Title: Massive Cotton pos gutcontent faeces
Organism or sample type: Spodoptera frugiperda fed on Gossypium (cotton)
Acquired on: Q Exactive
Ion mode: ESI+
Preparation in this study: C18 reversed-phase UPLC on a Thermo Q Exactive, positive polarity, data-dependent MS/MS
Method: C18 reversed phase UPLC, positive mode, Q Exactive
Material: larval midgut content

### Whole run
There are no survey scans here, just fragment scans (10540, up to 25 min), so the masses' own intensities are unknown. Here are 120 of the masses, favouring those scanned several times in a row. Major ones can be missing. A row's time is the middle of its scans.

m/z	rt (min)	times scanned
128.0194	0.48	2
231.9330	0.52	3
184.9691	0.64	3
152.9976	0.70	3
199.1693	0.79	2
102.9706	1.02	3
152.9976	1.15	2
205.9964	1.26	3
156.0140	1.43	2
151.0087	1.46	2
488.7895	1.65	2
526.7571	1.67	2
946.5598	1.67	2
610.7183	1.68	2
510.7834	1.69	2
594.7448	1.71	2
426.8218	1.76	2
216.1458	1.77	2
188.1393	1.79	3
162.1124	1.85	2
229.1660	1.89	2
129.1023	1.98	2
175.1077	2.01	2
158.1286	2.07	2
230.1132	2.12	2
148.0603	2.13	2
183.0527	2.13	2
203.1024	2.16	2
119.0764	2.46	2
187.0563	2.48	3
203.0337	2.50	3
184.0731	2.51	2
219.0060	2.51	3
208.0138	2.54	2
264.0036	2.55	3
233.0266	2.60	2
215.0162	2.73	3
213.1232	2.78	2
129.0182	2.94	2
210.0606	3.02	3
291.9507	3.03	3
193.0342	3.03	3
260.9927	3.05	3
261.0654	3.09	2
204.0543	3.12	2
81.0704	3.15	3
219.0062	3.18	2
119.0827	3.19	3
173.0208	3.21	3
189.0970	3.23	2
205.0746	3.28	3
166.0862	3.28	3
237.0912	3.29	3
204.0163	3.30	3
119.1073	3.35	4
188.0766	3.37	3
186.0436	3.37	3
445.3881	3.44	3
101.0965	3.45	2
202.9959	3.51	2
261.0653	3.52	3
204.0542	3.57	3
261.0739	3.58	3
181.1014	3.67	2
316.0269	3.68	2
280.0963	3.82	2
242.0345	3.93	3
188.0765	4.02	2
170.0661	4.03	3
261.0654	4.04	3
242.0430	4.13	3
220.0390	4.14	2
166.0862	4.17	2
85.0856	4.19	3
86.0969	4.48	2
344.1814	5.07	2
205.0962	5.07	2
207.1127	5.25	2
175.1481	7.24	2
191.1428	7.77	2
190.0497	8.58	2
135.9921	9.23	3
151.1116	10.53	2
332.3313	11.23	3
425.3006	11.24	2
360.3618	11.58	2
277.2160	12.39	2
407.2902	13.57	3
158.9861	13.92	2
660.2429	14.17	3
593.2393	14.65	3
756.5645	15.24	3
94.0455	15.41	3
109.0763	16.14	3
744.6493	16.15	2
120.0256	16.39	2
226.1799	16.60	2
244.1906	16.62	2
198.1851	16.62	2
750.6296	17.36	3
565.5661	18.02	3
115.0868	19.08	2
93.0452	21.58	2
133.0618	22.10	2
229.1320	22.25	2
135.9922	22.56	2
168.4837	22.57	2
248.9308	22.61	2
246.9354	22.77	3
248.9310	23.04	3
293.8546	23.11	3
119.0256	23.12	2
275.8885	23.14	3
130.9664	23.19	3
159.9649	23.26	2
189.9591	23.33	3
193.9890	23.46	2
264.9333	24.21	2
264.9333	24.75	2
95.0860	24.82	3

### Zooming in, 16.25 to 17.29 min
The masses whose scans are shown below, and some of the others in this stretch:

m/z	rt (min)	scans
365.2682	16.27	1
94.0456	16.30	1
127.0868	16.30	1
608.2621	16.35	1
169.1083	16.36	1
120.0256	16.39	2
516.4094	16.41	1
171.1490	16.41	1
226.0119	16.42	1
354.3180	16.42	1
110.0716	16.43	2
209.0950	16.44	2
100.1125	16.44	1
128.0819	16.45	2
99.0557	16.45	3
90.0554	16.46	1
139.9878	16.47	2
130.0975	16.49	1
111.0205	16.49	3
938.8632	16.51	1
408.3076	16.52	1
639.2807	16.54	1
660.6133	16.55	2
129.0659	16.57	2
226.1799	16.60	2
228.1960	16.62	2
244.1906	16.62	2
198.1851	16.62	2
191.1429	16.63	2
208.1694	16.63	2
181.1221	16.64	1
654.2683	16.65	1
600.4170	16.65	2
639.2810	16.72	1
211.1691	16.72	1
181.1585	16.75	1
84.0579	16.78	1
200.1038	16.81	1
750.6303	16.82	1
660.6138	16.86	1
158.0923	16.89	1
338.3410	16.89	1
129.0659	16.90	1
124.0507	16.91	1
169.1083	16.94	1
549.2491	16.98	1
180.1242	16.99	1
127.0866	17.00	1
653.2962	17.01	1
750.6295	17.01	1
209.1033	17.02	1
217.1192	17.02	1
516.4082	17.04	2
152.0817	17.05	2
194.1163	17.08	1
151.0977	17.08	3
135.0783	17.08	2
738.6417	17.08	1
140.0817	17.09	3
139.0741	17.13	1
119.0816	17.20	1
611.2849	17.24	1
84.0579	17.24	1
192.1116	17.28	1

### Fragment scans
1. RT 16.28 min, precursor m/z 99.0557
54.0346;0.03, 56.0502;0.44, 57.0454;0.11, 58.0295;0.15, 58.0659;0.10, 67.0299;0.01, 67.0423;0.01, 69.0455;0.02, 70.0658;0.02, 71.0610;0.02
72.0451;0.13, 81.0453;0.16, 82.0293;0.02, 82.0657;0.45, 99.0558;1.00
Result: Composition C4H7N2O+; not identified further.
Annotated peaks: 54.0346 = C3H4N+ | 56.0502 = C3H6N+ | 57.0454 = C2H5N2+ | 58.0295 = C2H4NO+ | 69.0455 = C3H5N2+ | 71.0610 = C3H7N2+ | 72.0451 = C3H6NO+ | 81.0453 = C4H5N2+ | 82.0293 = C4H4NO+ | 99.0558 = precursor

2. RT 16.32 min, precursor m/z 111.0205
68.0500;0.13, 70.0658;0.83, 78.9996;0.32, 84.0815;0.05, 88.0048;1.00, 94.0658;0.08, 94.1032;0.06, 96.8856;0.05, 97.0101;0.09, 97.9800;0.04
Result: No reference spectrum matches. No formula scored well.

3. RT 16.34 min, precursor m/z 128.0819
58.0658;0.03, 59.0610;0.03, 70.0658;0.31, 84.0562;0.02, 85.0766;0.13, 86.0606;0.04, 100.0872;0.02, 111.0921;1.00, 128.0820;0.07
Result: Best ion formula, uncertain: C5H10N3O+. Some main peaks are unassigned, so the spectrum may be mixed.

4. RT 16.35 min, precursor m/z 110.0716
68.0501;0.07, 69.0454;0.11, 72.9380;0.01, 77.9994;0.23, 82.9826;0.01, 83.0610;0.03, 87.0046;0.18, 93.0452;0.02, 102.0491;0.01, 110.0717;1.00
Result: Composition C5H8N3+; not identified further.

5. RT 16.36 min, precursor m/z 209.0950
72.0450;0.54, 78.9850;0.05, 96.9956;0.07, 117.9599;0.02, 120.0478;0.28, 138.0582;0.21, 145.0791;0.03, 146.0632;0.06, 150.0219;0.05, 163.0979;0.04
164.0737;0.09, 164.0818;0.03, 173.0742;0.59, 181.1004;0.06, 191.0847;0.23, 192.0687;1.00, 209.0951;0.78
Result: Best ion formula, uncertain: C7H17N2O3S+. The call may need more than this one scan.
Annotated peaks: 72.0450 = C3H6NO+ | 78.9850 = CH3O2S+ | 96.9956 = CH5O3S+ | 120.0478 = C4H10NOS+ | 138.0582 = C4H12NO2S+ | 146.0632 = C6H12NOS+ | 150.0219 = C4H8NO3S+ | 164.0737 = C6H14NO2S+ | 173.0742 = C7H13N2OS+ | 181.1004 = C6H17N2O2S+ | 191.0847 = C7H15N2O2S+ | 192.0687 = C7H14NO3S+ | 209.0951 = precursor

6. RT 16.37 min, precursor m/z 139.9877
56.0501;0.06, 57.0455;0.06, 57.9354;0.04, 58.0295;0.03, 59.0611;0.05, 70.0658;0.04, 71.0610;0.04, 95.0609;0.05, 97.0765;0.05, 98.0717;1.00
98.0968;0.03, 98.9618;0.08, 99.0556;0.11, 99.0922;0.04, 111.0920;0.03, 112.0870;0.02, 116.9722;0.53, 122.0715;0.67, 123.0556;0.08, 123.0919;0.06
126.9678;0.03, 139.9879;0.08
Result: Reads as inorganic or metal-containing ion. This scan alone may not settle the call.

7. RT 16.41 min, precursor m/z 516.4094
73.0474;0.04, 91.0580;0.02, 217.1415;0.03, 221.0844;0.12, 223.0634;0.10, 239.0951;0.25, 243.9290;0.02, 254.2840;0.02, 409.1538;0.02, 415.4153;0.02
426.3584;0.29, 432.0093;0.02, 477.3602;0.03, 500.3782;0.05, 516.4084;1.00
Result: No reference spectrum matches. Formula candidates: C29H58NO4S+ 0.09.

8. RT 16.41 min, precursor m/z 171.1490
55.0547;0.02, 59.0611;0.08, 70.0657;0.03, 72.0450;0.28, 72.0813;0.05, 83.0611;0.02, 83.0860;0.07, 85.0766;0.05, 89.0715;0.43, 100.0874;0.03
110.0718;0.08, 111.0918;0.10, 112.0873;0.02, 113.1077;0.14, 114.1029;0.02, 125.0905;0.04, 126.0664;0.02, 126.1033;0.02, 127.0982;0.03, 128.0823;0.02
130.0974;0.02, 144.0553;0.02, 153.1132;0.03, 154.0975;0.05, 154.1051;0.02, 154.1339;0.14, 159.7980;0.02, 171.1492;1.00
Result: [M+H]+ of C9H18N2O; best candidate, uncertain: 3-Cyclohexyl-1,1-dimethylurea, CN(C)C(=O)NC1CCCCC1.
Candidates for C9H18N2O [M+H]+, with the chance of each: 0.65 3-Cyclohexyl-1,1-dimethylurea, CN(C)C(=O)NC1CCCCC1 | 0.35 none of these
Annotated peaks: 55.0547 = C4H7+ | 59.0611 = C2H7N2+ | 70.0657 = C4H8N+ | 72.0450 = C3H6NO+ | 72.0813 = C4H10N+ | 83.0611 = C4H7N2+ | 83.0860 = C6H11+ | 85.0766 = C4H9N2+ | 89.0715 = C3H9N2O+ | 111.0918 = C6H11N2+ | 113.1077 = C6H13N2+ | 171.1492 = precursor

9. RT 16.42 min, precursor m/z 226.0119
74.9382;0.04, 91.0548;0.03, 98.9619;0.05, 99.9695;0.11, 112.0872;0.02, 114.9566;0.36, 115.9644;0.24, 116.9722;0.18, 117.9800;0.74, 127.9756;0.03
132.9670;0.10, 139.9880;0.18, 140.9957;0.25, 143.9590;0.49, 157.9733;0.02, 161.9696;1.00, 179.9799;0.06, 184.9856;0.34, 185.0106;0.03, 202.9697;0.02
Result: Reads as inorganic or metal-containing ion.

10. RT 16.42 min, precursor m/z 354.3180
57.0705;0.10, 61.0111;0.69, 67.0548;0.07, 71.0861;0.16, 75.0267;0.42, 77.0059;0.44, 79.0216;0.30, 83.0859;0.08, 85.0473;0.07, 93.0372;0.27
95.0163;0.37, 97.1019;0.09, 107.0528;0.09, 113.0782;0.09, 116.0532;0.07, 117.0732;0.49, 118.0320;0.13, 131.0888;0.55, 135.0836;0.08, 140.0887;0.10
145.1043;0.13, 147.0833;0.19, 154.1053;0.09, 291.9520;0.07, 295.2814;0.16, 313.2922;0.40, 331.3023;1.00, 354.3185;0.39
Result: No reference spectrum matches. No formula scored well. Small ions: 97.1019 C7H13+, 83.0859 C6H11+, 71.0861 C5H11+, 67.0548 C5H7+, 57.0705 C4H9+.

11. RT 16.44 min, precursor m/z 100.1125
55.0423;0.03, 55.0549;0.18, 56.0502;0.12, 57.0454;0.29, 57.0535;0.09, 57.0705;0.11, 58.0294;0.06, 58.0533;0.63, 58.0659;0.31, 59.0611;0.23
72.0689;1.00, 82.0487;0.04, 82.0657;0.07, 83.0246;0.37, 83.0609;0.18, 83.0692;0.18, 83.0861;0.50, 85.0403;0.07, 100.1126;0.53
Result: Best ion formula, uncertain: C6H14N+. This scan alone may not settle the call.

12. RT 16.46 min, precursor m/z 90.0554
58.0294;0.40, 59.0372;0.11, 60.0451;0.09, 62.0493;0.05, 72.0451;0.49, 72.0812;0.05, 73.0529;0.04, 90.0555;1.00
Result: Likely formula C3H7NO2 ([M+H]+, ion C3H8NO2+).
Candidates for C3H7NO2 [M+H]+, with the chance of each: 0.22 Alanine, CC(N)C(=O)O | 0.03 methoxyacetamide, COCC(N)=O | 0.03 2-aminocyclopropane-1,1-diol, NC1CC1(O)O | 0.72 none of these
Annotated peaks: 58.0294 = C2H4NO+ | 60.0451 = C2H6NO+ | 72.0451 = C3H6NO+ | 90.0555 = precursor

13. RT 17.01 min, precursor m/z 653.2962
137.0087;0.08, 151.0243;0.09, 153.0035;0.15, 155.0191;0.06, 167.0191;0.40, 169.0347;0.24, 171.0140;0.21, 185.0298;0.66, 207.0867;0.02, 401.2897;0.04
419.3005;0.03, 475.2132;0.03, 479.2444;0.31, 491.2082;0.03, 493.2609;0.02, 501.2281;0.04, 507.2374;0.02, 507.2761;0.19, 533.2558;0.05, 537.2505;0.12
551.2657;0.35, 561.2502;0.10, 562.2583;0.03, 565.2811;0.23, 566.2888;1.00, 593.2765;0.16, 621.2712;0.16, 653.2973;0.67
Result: Best ion formula, uncertain: C37H41N4O7+. The call may need more than this one scan.
Candidates for C37H40N4O7 [M+H]+, with the chance of each: 0.09 C=Cc1c2[nH]c(c1C)C=C1N=C(C(=C(O)C(=O)OC)C3=NC(=CC4=NC(=C2)C(C)=C4CC)C(C)=C3C(=O)OC)C(CCC(=O)OC)C1C | 0.06 C=Cc1c(C)c2cc3nc(c4c5nc(cc6[nH]c(cc1[nH]2)c(C)c6CC)C(C)=C5C(=O)OC4(OC)C(=O)OC)C(CCC(=O)OC)C3C | 0.05 C=CC1=C(C)C2=NC1=Cc1[nH]c(c(CC)c1C)C=C1N=C(C(C(=O)OC)=C1C)C(C(=O)OC)=C1N=C(C2=CO)C(C)C1CCC(=O)OC | 0.80 none of these
Annotated peaks: 137.0087 = C3H5O6+ | 151.0243 = C4H7O6+ | 167.0191 = C4H7O7+ | 169.0347 = C4H9O7+ | 501.2281 = C31H33O6+ | 537.2505 = C32H33N4O4+ | 551.2657 = C33H35N4O4+ | 561.2502 = C34H33N4O4+ | 565.2811 = C34H37N4O4+ | 593.2765 = C35H37N4O5+ | 621.2712 = C36H37N4O6+ | 653.2973 = precursor

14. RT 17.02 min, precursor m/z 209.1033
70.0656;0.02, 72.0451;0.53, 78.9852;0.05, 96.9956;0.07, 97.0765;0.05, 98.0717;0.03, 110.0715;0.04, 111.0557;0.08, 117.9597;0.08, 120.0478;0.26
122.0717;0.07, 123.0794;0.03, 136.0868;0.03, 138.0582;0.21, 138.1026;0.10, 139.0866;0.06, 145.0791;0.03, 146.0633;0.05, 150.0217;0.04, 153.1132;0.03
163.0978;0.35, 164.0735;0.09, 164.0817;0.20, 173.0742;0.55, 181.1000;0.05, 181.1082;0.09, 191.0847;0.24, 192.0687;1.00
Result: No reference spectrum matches. No formula scored well. Losses from the precursor: CH3NO to 164.0817, CH2O2 to 163.0978. Small ions: 138.1026 C7H12N3+, 122.0717 C6H8N3+, 111.0557 C5H7N2O+, 72.0451 C3H6NO+.

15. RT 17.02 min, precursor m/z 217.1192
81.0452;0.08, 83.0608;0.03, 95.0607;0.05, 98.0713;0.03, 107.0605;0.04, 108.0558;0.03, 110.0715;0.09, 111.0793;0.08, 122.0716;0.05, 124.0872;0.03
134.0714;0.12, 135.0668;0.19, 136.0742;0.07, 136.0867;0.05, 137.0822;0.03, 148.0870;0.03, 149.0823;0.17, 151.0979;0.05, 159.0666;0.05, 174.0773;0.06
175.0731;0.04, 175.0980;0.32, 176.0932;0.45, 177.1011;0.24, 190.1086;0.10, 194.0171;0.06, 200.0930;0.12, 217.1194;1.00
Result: Best ion formula, uncertain: C10H13N6+.
Annotated peaks: 81.0452 = C4H5N2+ | 83.0608 = C4H7N2+ | 95.0607 = C5H7N2+ | 98.0713 = C4H8N3+ | 107.0605 = C6H7N2+ | 108.0558 = C5H6N3+ | 110.0715 = C5H8N3+ | 122.0716 = C6H8N3+ | 124.0872 = C6H10N3+ | 134.0714 = C7H8N3+ | 135.0668 = C6H7N4+ | 136.0742 = C6H8N4+• | 136.0867 = C7H10N3+ | 137.0822 = C6H9N4+ | 148.0870 = C8H10N3+ | 149.0823 = C7H9N4+ | 151.0979 = C7H11N4+ | 159.0666 = C8H7N4+ | 174.0773 = C8H8N5+ | 175.0731 = C7H7N6+ | 175.0980 = C9H11N4+ | 176.0932 = C8H10N5+ | 177.1011 = C8H11N5+• | 190.1086 = C9H12N5+ | 200.0930 = C10H10N5+ | 217.1194 = precursor

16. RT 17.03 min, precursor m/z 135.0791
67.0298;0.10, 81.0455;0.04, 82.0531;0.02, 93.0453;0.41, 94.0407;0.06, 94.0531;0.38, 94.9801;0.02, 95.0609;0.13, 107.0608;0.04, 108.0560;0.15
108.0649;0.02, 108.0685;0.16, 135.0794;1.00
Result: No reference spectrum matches. No formula scored well. Losses from the precursor: HCN to 108.0685. Small ions: 108.0560 C5H6N3+, 107.0608 C6H7N2+, 95.0609 C5H7N2+, 94.0407 C4H4N3+, 93.0453 C5H5N2+, 81.0455 C4H5N2+, 67.0298 C3H3N2+.

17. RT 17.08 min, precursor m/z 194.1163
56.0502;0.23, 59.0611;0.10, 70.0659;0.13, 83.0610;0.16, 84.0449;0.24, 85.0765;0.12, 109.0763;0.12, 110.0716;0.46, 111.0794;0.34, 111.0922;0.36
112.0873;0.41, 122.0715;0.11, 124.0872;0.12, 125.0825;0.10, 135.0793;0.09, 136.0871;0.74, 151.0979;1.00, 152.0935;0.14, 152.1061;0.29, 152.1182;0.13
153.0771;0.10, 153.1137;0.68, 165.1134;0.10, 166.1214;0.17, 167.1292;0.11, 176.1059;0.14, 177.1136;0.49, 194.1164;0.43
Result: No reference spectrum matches. No formula scored well. Losses from the precursor: H2O to 176.1059, CO to 166.1214, C2H2O to 152.1061. Small ions: 153.1137 C7H13N4+, 152.1182 C8H14N3+, 152.0935 C6H10N5+, 151.0979 C7H11N4+, 136.0871 C7H10N3+, 125.0825 C5H9N4+, 124.0872 C6H10N3+, 122.0715 C6H8N3+, 85.0765 C4H9N2+, 84.0449 C4H6NO+, 70.0659 C4H8N+, 59.0611 C2H7N2+, 56.0502 C3H6N+. Often a marker: 84.0449 (glutamate or glutamine fragment); isomers are possible.

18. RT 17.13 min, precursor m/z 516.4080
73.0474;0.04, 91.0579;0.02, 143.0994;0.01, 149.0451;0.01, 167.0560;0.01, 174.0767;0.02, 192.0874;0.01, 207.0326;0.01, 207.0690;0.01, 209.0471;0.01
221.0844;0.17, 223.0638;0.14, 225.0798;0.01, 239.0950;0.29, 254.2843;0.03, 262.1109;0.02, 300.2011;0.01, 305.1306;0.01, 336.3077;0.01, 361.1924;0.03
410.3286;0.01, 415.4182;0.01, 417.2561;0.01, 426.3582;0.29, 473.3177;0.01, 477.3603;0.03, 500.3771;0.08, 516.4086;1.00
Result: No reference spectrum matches. Formula candidates: C29H58NO4S+ 0.46. Small ions: 174.0767 C7H12NO4+.

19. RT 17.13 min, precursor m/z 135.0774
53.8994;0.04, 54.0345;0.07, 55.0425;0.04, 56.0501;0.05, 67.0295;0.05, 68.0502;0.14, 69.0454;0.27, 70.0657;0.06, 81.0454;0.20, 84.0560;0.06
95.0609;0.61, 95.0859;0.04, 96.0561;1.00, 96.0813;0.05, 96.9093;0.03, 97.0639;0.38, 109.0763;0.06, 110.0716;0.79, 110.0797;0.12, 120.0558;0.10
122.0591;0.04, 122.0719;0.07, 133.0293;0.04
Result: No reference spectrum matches. No formula scored well. Losses from the precursor: 3 H2O to 81.0454. Small ions: 120.0558 C6H6N3+, 84.0560 C3H6N3+, 70.0657 C4H8N+, 69.0454 C3H5N2+, 68.0502 C4H6N+.

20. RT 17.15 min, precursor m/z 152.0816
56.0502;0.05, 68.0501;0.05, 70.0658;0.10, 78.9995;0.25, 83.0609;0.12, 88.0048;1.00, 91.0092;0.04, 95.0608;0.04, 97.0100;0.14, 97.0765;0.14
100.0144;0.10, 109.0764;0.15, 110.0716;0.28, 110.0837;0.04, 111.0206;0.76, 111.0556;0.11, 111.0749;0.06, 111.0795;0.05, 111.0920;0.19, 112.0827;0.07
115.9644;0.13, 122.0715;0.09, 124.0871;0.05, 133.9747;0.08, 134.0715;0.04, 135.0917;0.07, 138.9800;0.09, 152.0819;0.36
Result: Best ion formula, uncertain: C7H10N3O+. Another ion of the same compound would help confirm this.

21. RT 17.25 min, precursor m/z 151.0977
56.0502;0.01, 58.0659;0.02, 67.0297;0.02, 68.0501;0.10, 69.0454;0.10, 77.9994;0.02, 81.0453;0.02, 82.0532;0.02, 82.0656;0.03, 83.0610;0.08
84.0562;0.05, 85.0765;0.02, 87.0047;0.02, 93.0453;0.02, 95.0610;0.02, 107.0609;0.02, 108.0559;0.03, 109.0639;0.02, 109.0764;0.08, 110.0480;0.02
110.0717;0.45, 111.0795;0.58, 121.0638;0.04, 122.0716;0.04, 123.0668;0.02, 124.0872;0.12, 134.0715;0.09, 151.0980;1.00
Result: Composition C7H11N4+; not identified further.
Annotated peaks: 68.0501 = C4H6N+ | 69.0454 = C3H5N2+ | 82.0656 = C5H8N+ | 83.0610 = C4H7N2+ | 84.0562 = C3H6N3+ | 85.0765 = C4H9N2+ | 108.0559 = C5H6N3+ | 109.0764 = C6H9N2+ | 110.0717 = C5H8N3+ | 122.0716 = C6H8N3+ | 124.0872 = C6H10N3+ | 134.0715 = C7H8N3+ | 151.0980 = precursor

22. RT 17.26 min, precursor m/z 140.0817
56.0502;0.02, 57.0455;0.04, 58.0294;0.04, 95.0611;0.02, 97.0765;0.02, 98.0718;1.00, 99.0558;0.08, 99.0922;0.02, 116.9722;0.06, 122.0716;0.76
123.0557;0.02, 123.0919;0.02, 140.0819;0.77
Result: Composition C6H10N3O+; not identified further.
Annotated peaks: 57.0455 = C2H5N2+ | 98.0718 = C4H8N3+ | 99.0558 = C4H7N2O+ | 122.0716 = C6H8N3+ | 140.0819 = precursor

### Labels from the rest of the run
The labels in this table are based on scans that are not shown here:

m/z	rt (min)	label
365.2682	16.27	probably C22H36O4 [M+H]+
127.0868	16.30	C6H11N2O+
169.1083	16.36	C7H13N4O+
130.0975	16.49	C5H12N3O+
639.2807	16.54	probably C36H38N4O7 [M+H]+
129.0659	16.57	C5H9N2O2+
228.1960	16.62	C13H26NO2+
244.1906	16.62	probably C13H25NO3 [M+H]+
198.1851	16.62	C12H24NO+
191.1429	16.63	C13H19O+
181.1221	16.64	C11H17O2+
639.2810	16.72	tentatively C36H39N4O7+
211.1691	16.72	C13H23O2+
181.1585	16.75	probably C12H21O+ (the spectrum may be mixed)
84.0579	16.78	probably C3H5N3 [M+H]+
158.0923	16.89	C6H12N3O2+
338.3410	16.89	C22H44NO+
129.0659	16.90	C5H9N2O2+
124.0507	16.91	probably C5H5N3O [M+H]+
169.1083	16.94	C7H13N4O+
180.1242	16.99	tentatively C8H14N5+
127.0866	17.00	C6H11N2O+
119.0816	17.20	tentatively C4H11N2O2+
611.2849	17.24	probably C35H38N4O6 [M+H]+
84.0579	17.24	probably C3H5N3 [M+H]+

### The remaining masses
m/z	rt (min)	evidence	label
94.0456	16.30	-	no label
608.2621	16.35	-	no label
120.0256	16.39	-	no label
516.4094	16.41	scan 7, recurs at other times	no label (perhaps background, or a peak's tail)
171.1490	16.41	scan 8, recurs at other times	tentatively 3-Cyclohexyl-1,1-dimethylurea, C9H18N2O [M+H]+ (perhaps background, or a peak's tail)
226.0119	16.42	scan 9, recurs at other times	probably an inorganic or metal-containing ion (perhaps background, or a peak's tail)
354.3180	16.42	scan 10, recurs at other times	no label (perhaps background, or a peak's tail)
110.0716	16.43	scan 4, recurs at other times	probably C5H8N3+ (perhaps background, or a peak's tail)
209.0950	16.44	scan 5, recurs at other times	tentatively C7H17N2O3S+ (perhaps background, or a peak's tail)
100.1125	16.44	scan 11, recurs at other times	tentatively C6H14N+ (perhaps background, or a peak's tail)
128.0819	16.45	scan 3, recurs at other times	tentatively C5H10N3O+ (the spectrum may be mixed) (perhaps background, or a peak's tail)
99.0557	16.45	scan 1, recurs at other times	C4H7N2O+ (perhaps background, or a peak's tail)
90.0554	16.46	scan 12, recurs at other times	probably C3H7NO2 [M+H]+ (perhaps background, or a peak's tail)
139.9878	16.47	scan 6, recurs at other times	probably an inorganic or metal-containing ion (perhaps background, or a peak's tail)
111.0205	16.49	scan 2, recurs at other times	no label (perhaps background, or a peak's tail)
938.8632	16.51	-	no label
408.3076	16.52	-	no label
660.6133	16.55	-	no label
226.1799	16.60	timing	probably [M+H-H2O]+ of the molecule that gives 244.1906 (C13H25NO3)
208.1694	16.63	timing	probably [M+H-2H2O]+ of the molecule that gives 244.1906 (C13H25NO3)
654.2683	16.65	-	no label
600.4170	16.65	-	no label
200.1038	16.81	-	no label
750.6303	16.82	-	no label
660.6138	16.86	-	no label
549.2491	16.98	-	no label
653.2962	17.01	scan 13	tentatively C37H41N4O7+
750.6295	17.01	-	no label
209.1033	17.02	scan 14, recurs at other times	no label (perhaps background, or a peak's tail)
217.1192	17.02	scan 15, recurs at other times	tentatively C10H13N6+ (perhaps background, or a peak's tail)
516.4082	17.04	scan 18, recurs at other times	no label (perhaps background, or a peak's tail)
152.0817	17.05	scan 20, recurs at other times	tentatively C7H10N3O+ (perhaps background, or a peak's tail)
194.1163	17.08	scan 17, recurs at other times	no label (perhaps background, or a peak's tail)
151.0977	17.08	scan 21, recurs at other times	C7H11N4+ (perhaps background, or a peak's tail)
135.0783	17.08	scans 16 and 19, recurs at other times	no label (perhaps background, or a peak's tail)
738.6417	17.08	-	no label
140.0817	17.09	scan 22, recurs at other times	C6H10N3O+ (perhaps background, or a peak's tail)
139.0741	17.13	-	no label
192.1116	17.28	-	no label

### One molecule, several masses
- At 16.62 min, 3 masses probably come from one molecule, C13H25NO3: 244.1906 [M+H]+, 226.1799 [M+H-H2O]+ and 208.1694 [M+H-2H2O]+.